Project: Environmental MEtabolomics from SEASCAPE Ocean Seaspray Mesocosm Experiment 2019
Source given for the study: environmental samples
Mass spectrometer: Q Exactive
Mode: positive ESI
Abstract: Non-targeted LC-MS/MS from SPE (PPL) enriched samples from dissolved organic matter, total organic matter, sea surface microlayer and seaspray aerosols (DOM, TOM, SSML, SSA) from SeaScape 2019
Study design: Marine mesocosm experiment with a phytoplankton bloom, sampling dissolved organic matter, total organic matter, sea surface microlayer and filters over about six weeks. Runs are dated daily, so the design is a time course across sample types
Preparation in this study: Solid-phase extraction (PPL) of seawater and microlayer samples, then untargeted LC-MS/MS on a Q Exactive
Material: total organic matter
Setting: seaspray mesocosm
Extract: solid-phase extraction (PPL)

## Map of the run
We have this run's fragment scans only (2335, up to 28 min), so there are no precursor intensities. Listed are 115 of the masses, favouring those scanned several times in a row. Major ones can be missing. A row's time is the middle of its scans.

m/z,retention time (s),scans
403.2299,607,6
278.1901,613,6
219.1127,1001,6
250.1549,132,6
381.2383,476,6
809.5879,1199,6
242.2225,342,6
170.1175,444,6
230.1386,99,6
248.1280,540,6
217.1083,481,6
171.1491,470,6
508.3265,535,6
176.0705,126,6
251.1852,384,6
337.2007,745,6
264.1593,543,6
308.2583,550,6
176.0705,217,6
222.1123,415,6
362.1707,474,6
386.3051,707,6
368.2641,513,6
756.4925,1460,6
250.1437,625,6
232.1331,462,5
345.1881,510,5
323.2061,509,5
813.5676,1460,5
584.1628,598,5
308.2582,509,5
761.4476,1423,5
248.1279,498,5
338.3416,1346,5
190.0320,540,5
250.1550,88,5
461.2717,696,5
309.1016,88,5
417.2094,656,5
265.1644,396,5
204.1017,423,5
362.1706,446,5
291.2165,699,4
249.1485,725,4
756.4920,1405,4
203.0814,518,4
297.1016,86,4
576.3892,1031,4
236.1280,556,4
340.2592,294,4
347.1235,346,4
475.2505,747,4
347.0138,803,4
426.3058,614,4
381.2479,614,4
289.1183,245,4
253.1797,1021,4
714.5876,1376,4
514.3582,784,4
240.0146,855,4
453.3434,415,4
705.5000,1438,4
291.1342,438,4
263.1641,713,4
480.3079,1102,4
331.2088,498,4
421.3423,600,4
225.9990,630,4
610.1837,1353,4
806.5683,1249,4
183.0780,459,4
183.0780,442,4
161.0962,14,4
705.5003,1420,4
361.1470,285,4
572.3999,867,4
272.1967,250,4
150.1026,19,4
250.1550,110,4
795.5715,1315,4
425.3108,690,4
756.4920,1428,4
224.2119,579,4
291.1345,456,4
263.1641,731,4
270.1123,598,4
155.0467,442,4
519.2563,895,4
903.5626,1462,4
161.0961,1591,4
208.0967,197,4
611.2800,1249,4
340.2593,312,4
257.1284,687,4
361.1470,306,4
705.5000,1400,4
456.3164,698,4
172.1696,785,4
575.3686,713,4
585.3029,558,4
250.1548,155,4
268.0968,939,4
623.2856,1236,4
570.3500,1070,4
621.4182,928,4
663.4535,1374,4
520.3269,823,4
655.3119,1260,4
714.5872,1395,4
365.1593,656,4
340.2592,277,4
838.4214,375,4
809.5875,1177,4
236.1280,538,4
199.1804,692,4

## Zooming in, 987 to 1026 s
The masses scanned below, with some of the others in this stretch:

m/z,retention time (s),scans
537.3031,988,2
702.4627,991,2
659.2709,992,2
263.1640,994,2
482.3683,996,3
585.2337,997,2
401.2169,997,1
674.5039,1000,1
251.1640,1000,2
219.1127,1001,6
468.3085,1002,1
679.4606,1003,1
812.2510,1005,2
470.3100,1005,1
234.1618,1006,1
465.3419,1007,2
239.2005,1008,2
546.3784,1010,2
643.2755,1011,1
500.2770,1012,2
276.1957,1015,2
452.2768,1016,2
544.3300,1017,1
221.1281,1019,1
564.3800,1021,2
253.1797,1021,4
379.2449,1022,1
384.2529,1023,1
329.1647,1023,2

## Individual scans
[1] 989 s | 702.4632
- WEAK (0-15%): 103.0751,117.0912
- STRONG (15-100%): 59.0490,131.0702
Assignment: C33H68NO14+; most likely C33H64O14 as [M+NH4]+. No structure assigned. Likely class: Carboxylic acids and derivatives.
Annotated peaks: 59.0490 C3H7O+; 103.0751 C5H11O2+; 117.0912 C6H13O2+; 131.0702 C6H11O3+

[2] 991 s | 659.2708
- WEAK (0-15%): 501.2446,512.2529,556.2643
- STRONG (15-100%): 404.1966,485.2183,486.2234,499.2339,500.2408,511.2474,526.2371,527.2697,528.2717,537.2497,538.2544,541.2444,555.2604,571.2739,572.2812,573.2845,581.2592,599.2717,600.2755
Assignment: C35H39N4O9+; most likely C35H38N4O9 as [M+H]+. No structure assigned. This scan alone may not settle the call.
Annotated peaks: 404.1966 C24H26N3O3+; 512.2529 C31H34N3O4+; 526.2371 C34H30N4O2+•; 528.2717 C31H36N4O4+•; 555.2604 C32H35N4O5+

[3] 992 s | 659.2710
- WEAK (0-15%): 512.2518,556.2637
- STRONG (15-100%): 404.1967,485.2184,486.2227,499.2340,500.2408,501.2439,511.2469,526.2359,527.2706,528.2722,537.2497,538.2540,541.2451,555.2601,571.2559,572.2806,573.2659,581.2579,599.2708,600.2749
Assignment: C35H39N4O9+; most likely C35H38N4O9 as [M+H]+. No structure assigned. This scan alone may not settle the call.
Annotated peaks: 404.1967 C24H26N3O3+; 485.2184 C28H29N4O4+; 486.2227 C25H32N3O7+; 499.2340 C29H31N4O4+; 511.2469 C33H35O5+; 528.2722 C31H36N4O4+•; 538.2540 C29H36N3O7+; 541.2451 C31H33N4O5+; 571.2559 C32H35N4O6+ (loss of C3H4O3)

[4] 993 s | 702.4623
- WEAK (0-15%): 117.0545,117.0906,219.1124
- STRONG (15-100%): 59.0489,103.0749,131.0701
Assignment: C33H68NO14+; most likely C33H64O14 as [M+NH4]+. No structure assigned. Likely class: Carboxylic acids and derivatives.
Annotated peaks: 59.0489 C3H7O+; 103.0749 C5H11O2+; 117.0545 C5H9O3+; 117.0906 C6H13O2+; 131.0701 C6H11O3+

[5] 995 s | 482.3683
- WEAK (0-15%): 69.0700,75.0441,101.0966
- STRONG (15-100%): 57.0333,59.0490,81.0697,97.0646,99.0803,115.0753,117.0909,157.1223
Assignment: C24H52NO8+; most likely C24H48O8 as [M+NH4]+. No structure assigned. Likely class: Organooxygen compounds.
Annotated peaks: 57.0333 C3H5O+; 59.0490 C3H7O+; 69.0700 C5H9+; 75.0441 C3H7O2+; 81.0697 C6H9+; 97.0646 C6H9O+; 99.0803 C6H11O+; 101.0966 C6H13O+; 115.0753 C6H11O2+; 117.0909 C6H13O2+; 157.1223 C9H17O2+
Candidates for C24H48O8 [M+NH4]+, with the chance of each: C=CCOCC(C)OCC(C)OCC(C)OCC(C)OCC(C)OCC(C)OCC(C)O (in silico), p=0.22; not listed, p=0.78

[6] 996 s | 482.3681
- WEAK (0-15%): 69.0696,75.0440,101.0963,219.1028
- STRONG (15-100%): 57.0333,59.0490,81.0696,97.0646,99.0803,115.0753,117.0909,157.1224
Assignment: C24H52NO8+; most likely C24H48O8 as [M+NH4]+. No structure assigned. Likely class: Organooxygen compounds.
Annotated peaks: 57.0333 C3H5O+; 59.0490 C3H7O+; 69.0696 C5H9+; 75.0440 C3H7O2+; 81.0696 C6H9+; 97.0646 C6H9O+; 99.0803 C6H11O+; 101.0963 C6H13O+; 115.0753 C6H11O2+; 117.0909 C6H13O2+; 157.1224 C9H17O2+
Candidates for C24H48O8 [M+NH4]+, with the chance of each: C=CCOCC(C)OCC(C)OCC(C)OCC(C)OCC(C)OCC(C)OCC(C)O (in silico), p=0.22; not listed, p=0.78

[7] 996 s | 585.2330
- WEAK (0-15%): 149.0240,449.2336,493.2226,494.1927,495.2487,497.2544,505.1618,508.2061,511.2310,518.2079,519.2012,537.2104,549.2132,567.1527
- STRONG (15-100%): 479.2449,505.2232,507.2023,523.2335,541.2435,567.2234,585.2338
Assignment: Ion formula probably C32H33N4O7+.
Annotated peaks: 149.0240 C8H5O3+; 449.2336 C29H29N4O+; 479.2449 C30H31N4O2+; 494.1927 C26H28N3O7+ (loss of C6H5N); 497.2544 C30H33N4O3+ (loss of C2O4); 507.2023 C30H27N4O4+ (loss of C2H6O3); 519.2012 C31H27N4O4+; 523.2335 C31H31N4O4+ (loss of CH2O3); 541.2435 C31H33N4O5+ (loss of CO2); 549.2132 C32H29N4O5+ (loss of 2 H2O); 567.2234 C32H31N4O6+ (loss of H2O); 585.2338 C32H33N4O7+ precursor

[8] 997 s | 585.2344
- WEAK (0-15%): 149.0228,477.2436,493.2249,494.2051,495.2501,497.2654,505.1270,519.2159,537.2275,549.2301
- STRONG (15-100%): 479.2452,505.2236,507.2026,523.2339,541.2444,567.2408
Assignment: Mass differences fit CO2 to 541.2444. By mass alone: 149.0228 C8H5O3+. No confident formula. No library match.

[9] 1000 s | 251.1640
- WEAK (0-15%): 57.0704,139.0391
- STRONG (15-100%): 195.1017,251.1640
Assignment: [M+H]+ of C15H22O3; best candidate, uncertain: 3,5-Di-Tert-Butyl-4-Hydroxybenzoic Acid, CC(C)(C)c1cc(C(=O)O)cc(C(C)(C)C)c1O. Likely class: Benzene and substituted derivatives.
Annotated peaks: 57.0704 C4H9+; 139.0391 C7H7O3+; 195.1017 C11H15O3+ (loss of C4H8); 251.1640 C15H23O3+ precursor
Candidates for C15H22O3 [M+H]+, with the chance of each: 3,5-Di-Tert-Butyl-4-Hydroxybenzoic Acid, CC(C)(C)c1cc(C(=O)O)cc(C(C)(C)C)c1O, p=0.57; not listed, p=0.43

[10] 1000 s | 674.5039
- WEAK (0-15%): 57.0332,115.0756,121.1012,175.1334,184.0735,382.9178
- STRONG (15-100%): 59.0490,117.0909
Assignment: Best structure, with high confidence: PPG (11), CC(O)COC(C)COC(C)COC(C)COC(C)COC(C)COC(C)COC(C)COC(C)COC(C)COC(C)CO (C33H68O12, [M+NH4]+). Likely class: Organooxygen compounds.
Annotated peaks: 57.0332 C3H5O+; 59.0490 C3H7O+; 115.0756 C6H11O2+; 117.0909 C6H13O2+; 121.1012 C9H13+; 175.1334 C9H19O3+
Candidates for C33H68O12 [M+NH4]+, with the chance of each: PPG (11), CC(O)COC(C)COC(C)COC(C)COC(C)COC(C)COC(C)COC(C)COC(C)COC(C)COC(C)CO, p=0.93; not listed, p=0.07

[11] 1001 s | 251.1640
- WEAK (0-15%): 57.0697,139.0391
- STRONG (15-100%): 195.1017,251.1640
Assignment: [M+H]+ of C15H22O3; best candidate, uncertain: 3,5-Di-Tert-Butyl-4-Hydroxybenzoic Acid, CC(C)(C)c1cc(C(=O)O)cc(C(C)(C)C)c1O. Likely class: Benzene and substituted derivatives.
Annotated peaks: 57.0697 C4H9+; 139.0391 C7H7O3+; 195.1017 C11H15O3+ (loss of C4H8); 251.1640 C15H23O3+ precursor
Candidates for C15H22O3 [M+H]+, with the chance of each: 3,5-Di-Tert-Butyl-4-Hydroxybenzoic Acid, CC(C)(C)c1cc(C(=O)O)cc(C(C)(C)C)c1O, p=0.57; not listed, p=0.43

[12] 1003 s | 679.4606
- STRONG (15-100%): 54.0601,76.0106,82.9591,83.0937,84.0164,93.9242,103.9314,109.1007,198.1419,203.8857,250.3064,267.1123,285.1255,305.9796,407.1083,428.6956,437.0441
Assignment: Appears at about the same time as scan 10, and the two masses fit one molecule, C33H68O12, as [M+NH4]+ there and [M+Na]+ here. That would make the ion C33H68NaO12+.

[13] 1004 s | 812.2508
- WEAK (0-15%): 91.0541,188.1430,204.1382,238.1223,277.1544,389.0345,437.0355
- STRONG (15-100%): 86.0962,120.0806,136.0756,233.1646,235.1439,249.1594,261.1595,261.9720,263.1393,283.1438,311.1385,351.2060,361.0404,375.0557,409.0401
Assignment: By mass alone: 136.0756 C8H10NO+, 120.0806 C8H10N+, 91.0541 C7H7+, 86.0962 C5H12N+. Possible markers: 136.0756 (tyrosine immonium), 120.0806 (phenylalanine immonium). No confident formula. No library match.

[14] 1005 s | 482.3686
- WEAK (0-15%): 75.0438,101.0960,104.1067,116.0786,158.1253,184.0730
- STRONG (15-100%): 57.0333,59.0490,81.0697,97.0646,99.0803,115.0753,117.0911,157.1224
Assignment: C24H52NO8+; most likely C24H48O8 as [M+NH4]+. No structure assigned. Likely class: Organooxygen compounds.
Annotated peaks: 57.0333 C3H5O+; 59.0490 C3H7O+; 75.0438 C3H7O2+; 81.0697 C6H9+; 97.0646 C6H9O+; 99.0803 C6H11O+; 101.0960 C6H13O+; 115.0753 C6H11O2+; 117.0911 C6H13O2+; 157.1224 C9H17O2+
Candidates for C24H48O8 [M+NH4]+, with the chance of each: C=CCOCC(C)OCC(C)OCC(C)OCC(C)OCC(C)OCC(C)OCC(C)O (in silico), p=0.22; not listed, p=0.78

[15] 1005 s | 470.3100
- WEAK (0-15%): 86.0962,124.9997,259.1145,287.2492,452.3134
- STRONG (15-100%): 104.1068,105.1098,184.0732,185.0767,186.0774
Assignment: By mass alone: 104.1068 C5H14NO+, 86.0962 C5H12N+. Possible markers: 104.1068 (choline). No confident formula. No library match.

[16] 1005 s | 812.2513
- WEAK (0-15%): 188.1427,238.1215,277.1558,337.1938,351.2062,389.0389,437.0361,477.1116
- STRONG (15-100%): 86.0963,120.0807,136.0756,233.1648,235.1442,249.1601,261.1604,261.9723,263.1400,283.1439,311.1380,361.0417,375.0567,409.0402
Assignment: By mass alone: 136.0756 C8H10NO+, 120.0807 C8H10N+, 86.0963 C5H12N+. Possible markers: 136.0756 (tyrosine immonium), 120.0807 (phenylalanine immonium), 86.0963 (leucine or isoleucine immonium). No confident formula. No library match.

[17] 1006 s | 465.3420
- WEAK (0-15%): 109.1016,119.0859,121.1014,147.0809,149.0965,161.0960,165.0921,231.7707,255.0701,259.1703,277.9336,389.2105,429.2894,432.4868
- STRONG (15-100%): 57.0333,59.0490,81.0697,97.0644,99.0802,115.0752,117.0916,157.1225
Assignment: C24H49O8+; most likely C24H48O8 as [M+H]+. No structure assigned. Likely class: Organooxygen compounds.
Annotated peaks: 57.0333 C3H5O+; 59.0490 C3H7O+; 81.0697 C6H9+; 97.0644 C6H9O+; 99.0802 C6H11O+; 109.1016 C8H13+; 115.0752 C6H11O2+; 117.0916 C6H13O2+; 119.0859 C9H11+; 121.1014 C9H13+; 147.0809 C10H11O+; 149.0965 C10H13O+; 157.1225 C9H17O2+; 161.0960 C11H13O+
Candidates, with the chance of each: C=CCOCC(C)OCC(C)OCC(C)OCC(C)OCC(C)OCC(C)OCC(C)O as [M+H]+ (in silico), p=0.16; PPG (8), CC(O)COC(C)COC(C)COC(C)COC(C)COC(C)COC(C)COC(C)CO as [M+H-H2O]+, p=0.10; not listed, p=0.74

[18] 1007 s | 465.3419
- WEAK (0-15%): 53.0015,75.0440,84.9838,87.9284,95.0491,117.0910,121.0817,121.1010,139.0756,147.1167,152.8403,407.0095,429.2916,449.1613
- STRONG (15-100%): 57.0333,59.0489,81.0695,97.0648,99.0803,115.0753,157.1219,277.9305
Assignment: C24H49O8+; most likely C24H48O8 as [M+H]+. No structure assigned. Likely class: Organooxygen compounds.
Annotated peaks: 53.0015 C3HO+; 57.0333 C3H5O+; 59.0489 C3H7O+; 75.0440 C3H7O2+; 81.0695 C6H9+; 95.0491 C6H7O+; 97.0648 C6H9O+; 99.0803 C6H11O+; 115.0753 C6H11O2+; 117.0910 C6H13O2+; 121.1010 C9H13+; 139.0756 C8H11O2+; 147.1167 C11H15+; 157.1219 C9H17O2+
Candidates, with the chance of each: C=CCOCC(C)OCC(C)OCC(C)OCC(C)OCC(C)OCC(C)OCC(C)O as [M+H]+ (in silico), p=0.16; PPG (8), CC(O)COC(C)COC(C)COC(C)COC(C)COC(C)COC(C)COC(C)CO as [M+H-H2O]+, p=0.10; not listed, p=0.74

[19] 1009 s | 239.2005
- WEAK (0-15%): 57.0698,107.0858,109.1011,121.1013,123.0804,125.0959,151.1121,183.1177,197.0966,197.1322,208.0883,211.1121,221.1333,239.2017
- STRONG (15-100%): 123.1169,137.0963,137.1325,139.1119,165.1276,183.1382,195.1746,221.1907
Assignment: Composition C15H27O2+; not identified further.
Annotated peaks: 57.0698 C4H9+; 107.0858 C8H11+; 109.1011 C8H13+; 121.1013 C9H13+; 123.0804 C8H11O+; 123.1169 C9H15+; 125.0959 C8H13O+; 137.0963 C9H13O+; 137.1325 C10H17+; 139.1119 C9H15O+; 151.1121 C10H15O+ (loss of C5H12O); 165.1276 C11H17O+ (loss of C4H10O); 183.1382 C11H19O2+ (loss of C4H8); 195.1746 C13H23O+ (loss of C2H4O); 221.1907 C15H25O+ (loss of H2O); 239.2017 C15H27O2+ precursor

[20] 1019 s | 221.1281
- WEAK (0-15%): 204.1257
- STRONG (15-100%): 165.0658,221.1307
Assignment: Composition C12H17N2O2+; not identified further.
Annotated peaks: 165.0658 C8H9N2O2+ (loss of C4H8); 204.1257 C12H16N2O+•; 221.1307 C12H17N2O2+ precursor
Candidates for C12H16N2O2 [M+H]+, with the chance of each: 2,2,4-trimethyl-6-nitro-3,4-dihydro-1H-quinoline, CC1CC(C)(C)Nc2ccc([N+](=O)[O-])cc21, p=0.13; not listed, p=0.87

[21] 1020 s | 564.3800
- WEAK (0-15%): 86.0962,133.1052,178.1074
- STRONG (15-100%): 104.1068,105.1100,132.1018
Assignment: By mass alone: 132.1018 C6H14NO2+, 104.1068 C5H14NO+. Possible markers: 104.1068 (choline). No confident formula. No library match.

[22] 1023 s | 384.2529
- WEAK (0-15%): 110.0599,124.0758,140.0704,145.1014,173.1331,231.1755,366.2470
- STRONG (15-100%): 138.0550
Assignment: Composition C24H34NO3+; not identified further.
Annotated peaks: 110.0599 C6H8NO+; 124.0758 C7H10NO+; 138.0550 C7H8NO2+; 140.0704 C7H10NO2+; 145.1014 C11H13+; 173.1331 C13H17+

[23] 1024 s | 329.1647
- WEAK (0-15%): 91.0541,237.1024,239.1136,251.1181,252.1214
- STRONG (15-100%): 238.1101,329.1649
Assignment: C22H21N2O+; most likely C22H20N2O as [M+H]+. No structure assigned.
Annotated peaks: 91.0541 C7H7+; 237.1024 C15H13N2O+ (loss of C7H8); 238.1101 C15H14N2O+•; 251.1181 C16H15N2O+ (loss of C6H6); 329.1649 C22H21N2O+ precursor

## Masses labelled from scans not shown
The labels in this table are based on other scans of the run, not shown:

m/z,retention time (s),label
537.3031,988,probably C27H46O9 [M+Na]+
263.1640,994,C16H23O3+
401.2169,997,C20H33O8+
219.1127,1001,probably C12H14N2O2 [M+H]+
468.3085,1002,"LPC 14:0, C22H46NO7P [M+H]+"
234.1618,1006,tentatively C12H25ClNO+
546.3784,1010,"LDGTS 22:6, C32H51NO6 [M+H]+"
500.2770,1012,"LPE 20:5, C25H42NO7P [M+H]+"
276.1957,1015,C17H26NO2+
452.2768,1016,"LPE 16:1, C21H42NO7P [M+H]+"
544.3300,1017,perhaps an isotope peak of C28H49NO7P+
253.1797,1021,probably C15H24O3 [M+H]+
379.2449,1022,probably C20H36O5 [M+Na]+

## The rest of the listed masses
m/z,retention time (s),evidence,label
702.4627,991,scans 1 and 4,probably C33H64O14 [M+NH4]+
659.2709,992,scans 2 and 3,probably C35H38N4O9 [M+H]+
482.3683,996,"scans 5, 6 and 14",probably C24H48O8 [M+NH4]+
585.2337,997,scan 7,tentatively C32H33N4O7+
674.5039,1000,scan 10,"PPG (11), C33H68O12 [M+NH4]+, usually a lab contaminant"
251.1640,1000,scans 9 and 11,"tentatively 3,5-Di-Tert-Butyl-4-Hydroxybenzoic Acid, C15H22O3 [M+H]+, usually a lab contaminant"
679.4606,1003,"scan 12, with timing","probably [M+Na]+ of the molecule that gives 674.5039 (PPG (11)), usually a lab contaminant"
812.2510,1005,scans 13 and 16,unassigned
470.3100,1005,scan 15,unassigned
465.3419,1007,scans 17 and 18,probably C24H48O8 [M+H]+
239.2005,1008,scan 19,C15H27O2+
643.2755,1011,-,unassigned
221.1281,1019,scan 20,C12H17N2O2+
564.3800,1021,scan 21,unassigned
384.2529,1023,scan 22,C24H34NO3+
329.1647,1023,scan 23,probably C22H20N2O [M+H]+

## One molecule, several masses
- At 1000 s, 2 masses probably come from one molecule, PPG (11) (C33H68O12), usually a lab contaminant: 674.5039 [M+NH4]+ and 679.4606 [M+Na]+.